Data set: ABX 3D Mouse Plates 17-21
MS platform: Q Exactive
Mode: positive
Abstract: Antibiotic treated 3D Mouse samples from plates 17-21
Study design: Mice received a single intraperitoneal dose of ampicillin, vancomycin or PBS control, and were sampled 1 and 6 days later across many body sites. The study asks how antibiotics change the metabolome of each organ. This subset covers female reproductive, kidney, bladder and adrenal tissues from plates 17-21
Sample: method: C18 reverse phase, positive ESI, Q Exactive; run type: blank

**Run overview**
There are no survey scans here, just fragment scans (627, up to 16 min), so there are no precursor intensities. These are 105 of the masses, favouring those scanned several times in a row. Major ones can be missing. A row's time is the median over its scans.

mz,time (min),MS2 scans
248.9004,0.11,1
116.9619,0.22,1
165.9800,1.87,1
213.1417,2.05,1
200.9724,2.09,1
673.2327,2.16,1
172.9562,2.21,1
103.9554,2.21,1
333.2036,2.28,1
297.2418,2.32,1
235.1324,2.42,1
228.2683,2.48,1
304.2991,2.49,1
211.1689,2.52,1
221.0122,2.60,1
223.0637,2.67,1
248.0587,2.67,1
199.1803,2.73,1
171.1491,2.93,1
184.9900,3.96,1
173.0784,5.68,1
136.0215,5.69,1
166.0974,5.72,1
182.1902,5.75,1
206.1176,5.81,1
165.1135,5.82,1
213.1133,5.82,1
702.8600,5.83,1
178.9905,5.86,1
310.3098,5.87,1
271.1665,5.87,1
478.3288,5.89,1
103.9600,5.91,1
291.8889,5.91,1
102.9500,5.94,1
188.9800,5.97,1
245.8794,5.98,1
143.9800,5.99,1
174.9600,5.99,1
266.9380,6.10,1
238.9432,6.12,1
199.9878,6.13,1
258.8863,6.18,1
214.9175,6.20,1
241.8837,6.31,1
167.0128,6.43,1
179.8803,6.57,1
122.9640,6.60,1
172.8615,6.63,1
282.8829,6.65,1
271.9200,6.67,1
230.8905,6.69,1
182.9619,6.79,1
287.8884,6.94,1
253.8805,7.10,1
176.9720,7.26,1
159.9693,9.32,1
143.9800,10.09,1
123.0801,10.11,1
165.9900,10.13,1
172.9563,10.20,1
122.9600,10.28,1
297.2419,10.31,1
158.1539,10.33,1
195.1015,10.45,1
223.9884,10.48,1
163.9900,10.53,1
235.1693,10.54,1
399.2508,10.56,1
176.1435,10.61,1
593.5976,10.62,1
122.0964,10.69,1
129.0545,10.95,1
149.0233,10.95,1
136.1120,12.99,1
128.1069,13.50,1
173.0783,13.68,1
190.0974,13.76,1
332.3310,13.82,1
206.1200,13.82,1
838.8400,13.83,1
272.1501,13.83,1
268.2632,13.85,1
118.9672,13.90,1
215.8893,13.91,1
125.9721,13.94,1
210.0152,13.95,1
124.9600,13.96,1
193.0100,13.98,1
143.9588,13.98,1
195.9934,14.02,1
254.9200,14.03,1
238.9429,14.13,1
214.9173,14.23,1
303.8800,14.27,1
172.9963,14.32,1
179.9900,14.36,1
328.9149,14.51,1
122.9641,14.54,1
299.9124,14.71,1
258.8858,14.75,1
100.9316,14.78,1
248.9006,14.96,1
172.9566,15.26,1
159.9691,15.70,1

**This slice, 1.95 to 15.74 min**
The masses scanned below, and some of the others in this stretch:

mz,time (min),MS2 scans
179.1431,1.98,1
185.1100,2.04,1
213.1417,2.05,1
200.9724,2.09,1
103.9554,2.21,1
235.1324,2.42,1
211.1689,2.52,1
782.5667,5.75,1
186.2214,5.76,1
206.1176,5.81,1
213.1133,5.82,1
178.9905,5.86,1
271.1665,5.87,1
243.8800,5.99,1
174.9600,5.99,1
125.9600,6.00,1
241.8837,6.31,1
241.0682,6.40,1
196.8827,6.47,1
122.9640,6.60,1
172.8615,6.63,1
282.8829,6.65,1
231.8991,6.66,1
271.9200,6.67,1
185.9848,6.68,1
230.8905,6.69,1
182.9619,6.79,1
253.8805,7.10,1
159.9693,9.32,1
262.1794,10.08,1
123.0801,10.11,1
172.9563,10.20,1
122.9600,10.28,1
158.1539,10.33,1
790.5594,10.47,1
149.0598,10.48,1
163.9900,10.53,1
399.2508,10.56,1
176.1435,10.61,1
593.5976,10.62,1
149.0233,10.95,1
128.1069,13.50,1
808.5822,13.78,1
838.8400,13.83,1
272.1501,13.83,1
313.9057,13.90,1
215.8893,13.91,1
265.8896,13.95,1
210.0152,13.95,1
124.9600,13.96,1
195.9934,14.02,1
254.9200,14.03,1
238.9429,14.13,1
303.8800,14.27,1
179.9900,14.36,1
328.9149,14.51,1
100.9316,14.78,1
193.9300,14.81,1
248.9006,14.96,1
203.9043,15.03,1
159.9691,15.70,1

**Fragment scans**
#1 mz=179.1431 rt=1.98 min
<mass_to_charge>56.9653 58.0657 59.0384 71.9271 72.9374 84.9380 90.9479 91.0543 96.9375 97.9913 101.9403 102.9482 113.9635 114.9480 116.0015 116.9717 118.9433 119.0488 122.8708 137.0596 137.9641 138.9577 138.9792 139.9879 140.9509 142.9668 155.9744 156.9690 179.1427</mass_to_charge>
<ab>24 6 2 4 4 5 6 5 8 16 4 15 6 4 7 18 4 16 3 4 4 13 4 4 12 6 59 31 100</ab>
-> Best ion formula, uncertain: C12H19O+. The call may need more than this one scan. Some main peaks are unassigned, so the spectrum may be mixed.

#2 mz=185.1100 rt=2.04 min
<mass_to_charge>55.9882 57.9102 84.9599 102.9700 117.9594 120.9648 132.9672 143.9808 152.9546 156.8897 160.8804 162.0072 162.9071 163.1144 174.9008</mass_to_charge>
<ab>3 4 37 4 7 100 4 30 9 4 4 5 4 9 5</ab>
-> Reads as inorganic or metal-containing ion. Estimated probability 0.80.

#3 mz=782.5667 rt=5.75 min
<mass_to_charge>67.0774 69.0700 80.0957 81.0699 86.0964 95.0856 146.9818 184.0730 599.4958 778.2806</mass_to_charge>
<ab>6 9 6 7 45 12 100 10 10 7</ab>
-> Probably PC 34:1, C42H82NO8P, as [M+Na]+. Estimated probability 0.77.
Peaks: 146.9818: C2H5NaO4P+ | 95.0856: C7H11+ | 86.0964: C5H12N+ | 81.0699: C6H9+ | 69.0700: C5H9+

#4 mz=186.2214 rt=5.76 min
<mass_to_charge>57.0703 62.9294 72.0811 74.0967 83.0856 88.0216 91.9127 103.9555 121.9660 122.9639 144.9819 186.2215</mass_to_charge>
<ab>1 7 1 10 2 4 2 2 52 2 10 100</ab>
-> Best ion formula, uncertain: C12H28N+.

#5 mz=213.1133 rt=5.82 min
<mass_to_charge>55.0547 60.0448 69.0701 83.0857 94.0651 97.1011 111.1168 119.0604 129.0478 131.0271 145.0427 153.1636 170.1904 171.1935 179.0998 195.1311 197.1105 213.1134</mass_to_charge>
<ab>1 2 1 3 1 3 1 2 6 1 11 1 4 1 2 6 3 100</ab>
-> Best ion formula, uncertain: C12H13N4+. This ion alone may not settle the call.

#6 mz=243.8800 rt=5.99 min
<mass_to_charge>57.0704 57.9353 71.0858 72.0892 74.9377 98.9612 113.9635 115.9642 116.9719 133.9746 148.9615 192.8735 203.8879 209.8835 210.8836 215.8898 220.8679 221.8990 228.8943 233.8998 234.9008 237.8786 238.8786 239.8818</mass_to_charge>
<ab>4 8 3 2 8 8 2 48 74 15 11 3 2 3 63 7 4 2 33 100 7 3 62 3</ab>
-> Reads as inorganic or metal-containing ion. Estimated probability 0.80.

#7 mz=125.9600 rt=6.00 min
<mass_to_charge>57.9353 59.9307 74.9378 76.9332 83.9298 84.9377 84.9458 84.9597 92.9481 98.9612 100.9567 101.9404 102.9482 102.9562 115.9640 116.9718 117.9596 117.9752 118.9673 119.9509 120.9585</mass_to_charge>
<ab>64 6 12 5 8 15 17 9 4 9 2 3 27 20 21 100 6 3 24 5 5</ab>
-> Reads as inorganic or metal-containing ion. Estimated probability 0.80.

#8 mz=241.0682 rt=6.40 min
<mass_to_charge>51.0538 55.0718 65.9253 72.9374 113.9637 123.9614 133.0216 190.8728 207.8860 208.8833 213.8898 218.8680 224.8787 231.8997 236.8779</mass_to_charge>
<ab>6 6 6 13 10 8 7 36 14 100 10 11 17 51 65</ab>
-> Reads as inorganic or metal-containing ion. Estimated probability 0.80.

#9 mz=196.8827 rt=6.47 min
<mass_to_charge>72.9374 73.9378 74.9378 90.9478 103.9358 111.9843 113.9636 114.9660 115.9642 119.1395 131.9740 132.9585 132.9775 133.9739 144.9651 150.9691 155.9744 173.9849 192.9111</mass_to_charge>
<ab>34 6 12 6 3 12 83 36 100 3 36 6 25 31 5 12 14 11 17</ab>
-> Reads as inorganic or metal-containing ion. Estimated probability 0.80.

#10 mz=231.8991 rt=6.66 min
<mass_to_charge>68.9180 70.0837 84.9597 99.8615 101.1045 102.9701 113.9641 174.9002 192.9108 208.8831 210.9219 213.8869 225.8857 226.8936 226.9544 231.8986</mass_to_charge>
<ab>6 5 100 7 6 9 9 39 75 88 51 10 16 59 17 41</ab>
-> Reads as inorganic or metal-containing ion. Estimated probability 0.80.

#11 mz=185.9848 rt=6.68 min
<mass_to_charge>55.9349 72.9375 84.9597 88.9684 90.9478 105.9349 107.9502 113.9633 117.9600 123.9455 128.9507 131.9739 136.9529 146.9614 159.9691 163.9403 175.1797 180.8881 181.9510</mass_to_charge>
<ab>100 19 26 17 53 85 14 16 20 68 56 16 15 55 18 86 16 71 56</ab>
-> Reads as inorganic or metal-containing ion. Estimated probability 0.80.

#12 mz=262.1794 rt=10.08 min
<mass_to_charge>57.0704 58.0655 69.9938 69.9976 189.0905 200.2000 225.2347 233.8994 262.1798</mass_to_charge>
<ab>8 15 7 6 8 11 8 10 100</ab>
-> Best ion formula, uncertain: C16H24NO2+.

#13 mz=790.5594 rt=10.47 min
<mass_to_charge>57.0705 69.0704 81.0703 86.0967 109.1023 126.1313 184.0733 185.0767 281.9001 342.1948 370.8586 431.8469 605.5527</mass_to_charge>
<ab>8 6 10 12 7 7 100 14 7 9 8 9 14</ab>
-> Likely formula C42H80NO10P ([M+H]+, ion C42H81NO10P+). Estimated probability 0.88.
Peaks: 605.5527: C39H73O4+ | 184.0733: C5H15NO4P+ | 86.0967: C5H12N+ | 81.0703: C6H9+ | 69.0704: C5H9+ | 57.0705: C4H9+

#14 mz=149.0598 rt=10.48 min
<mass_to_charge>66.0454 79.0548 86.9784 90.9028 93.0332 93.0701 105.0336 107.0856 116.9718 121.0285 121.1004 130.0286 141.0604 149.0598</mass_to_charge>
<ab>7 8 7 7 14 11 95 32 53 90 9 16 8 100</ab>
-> Likely formula C9H8O2 ([M+H]+, ion C9H9O2+). Estimated probability 0.86.
Peaks: 149.0598: C9H9O2+ (precursor) | 121.0285: C7H5O2+ | 105.0336: C7H5O+ | 93.0701: C7H9+ | 93.0332: C6H5O+ | 79.0548: C6H7+
Candidates for C9H8O2 [M+H]+, with the chance of each: Vinyl benzoate, C=COC(=O)c1ccccc1 0.23 | 4-Chromanone, O=C1CCOc2ccccc21 0.06 | other 0.71

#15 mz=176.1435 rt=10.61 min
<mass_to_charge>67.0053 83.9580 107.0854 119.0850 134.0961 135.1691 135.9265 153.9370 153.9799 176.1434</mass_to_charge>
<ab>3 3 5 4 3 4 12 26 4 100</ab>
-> Reads as inorganic or metal-containing ion. Estimated probability 0.80.

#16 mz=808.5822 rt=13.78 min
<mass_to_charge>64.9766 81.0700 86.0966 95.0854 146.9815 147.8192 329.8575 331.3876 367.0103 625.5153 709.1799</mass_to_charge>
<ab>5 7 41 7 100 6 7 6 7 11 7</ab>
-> Likely formula C44H84NO8P ([M+Na]+, ion C44H84NNaO8P+). Estimated probability 0.82.
Peaks: 146.9815: C2H5NaO4P+ | 95.0854: C7H11+ | 86.0966: C5H12N+ | 81.0700: C6H9+

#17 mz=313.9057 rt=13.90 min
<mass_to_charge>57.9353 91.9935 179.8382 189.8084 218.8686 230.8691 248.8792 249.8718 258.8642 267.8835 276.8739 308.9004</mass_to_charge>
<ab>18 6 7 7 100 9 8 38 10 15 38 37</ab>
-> Reads as inorganic or metal-containing ion. Estimated probability 0.80.

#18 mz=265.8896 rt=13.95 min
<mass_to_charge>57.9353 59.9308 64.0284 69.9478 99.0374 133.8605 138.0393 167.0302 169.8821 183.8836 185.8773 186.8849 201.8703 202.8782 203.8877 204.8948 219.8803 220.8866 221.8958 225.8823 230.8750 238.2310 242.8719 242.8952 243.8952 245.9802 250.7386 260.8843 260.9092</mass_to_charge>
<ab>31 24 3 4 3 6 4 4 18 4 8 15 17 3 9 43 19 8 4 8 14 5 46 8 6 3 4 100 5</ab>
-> Reads as inorganic or metal-containing ion. Estimated probability 0.80.

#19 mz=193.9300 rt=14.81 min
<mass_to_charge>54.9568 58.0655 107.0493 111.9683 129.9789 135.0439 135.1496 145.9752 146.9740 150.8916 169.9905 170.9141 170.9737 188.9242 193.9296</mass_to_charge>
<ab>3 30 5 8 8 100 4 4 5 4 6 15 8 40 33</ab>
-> No confident formula. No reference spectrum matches.

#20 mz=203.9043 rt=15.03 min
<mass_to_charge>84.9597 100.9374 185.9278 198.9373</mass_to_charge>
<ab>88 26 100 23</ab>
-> Reads as inorganic or metal-containing ion. Estimated probability 0.65.

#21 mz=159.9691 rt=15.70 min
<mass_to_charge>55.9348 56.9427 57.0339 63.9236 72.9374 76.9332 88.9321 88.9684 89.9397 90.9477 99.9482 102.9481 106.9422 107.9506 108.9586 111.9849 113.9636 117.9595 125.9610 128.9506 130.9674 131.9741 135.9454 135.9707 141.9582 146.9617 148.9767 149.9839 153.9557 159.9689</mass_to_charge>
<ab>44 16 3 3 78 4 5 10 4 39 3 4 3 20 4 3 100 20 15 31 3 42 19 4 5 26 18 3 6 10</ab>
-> Reads as inorganic or metal-containing ion. Estimated probability 0.80.

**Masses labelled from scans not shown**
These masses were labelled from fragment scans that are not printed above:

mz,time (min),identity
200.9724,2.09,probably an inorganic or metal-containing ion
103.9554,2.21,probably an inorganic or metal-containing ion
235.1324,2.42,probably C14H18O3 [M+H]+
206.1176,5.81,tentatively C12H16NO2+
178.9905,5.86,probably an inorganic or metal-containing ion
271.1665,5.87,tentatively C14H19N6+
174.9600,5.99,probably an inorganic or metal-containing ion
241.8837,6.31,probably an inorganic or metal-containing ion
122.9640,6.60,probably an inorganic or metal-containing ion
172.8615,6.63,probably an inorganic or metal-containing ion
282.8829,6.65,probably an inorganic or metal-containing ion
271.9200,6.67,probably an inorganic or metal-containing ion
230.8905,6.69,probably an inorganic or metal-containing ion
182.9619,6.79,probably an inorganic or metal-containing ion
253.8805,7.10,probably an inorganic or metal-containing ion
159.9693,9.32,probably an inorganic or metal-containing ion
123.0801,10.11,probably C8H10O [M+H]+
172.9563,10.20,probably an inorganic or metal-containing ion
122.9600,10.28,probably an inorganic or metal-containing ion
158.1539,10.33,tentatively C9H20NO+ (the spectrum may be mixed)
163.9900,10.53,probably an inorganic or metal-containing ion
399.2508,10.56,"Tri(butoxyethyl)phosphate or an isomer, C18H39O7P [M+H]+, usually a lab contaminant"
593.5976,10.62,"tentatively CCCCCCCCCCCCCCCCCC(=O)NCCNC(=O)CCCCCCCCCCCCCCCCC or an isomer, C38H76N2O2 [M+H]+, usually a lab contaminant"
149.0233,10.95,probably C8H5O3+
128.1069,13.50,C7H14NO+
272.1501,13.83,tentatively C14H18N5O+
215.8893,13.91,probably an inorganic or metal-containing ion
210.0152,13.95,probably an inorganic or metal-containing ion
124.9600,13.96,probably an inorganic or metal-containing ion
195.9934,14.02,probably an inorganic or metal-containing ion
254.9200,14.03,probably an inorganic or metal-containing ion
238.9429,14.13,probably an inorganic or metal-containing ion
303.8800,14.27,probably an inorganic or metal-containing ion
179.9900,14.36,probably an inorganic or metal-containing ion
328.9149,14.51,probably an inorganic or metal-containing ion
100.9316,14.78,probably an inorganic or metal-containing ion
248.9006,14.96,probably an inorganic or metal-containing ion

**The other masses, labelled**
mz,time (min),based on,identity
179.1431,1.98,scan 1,tentatively C12H19O+ (the spectrum may be mixed)
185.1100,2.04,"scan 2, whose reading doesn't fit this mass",unlabelled
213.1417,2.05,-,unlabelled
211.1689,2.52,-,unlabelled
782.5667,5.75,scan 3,"likely PC 34:1, C42H82NO8P [M+Na]+"
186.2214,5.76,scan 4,tentatively C12H28N+
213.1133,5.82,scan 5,tentatively C12H13N4+
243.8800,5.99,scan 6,probably an inorganic or metal-containing ion
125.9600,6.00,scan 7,probably an inorganic or metal-containing ion
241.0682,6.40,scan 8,probably an inorganic or metal-containing ion
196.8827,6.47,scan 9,probably an inorganic or metal-containing ion
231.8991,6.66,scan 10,probably an inorganic or metal-containing ion
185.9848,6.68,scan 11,probably an inorganic or metal-containing ion
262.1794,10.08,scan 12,tentatively C16H24NO2+
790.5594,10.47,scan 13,probably C42H80NO10P [M+H]+
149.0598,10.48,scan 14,probably C9H8O2 [M+H]+
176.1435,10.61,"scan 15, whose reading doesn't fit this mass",unlabelled
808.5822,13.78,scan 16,probably C44H84NO8P [M+Na]+
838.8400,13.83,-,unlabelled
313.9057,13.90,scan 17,probably an inorganic or metal-containing ion
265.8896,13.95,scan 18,probably an inorganic or metal-containing ion
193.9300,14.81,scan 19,unlabelled
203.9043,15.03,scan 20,probably an inorganic or metal-containing ion
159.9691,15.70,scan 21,probably an inorganic or metal-containing ion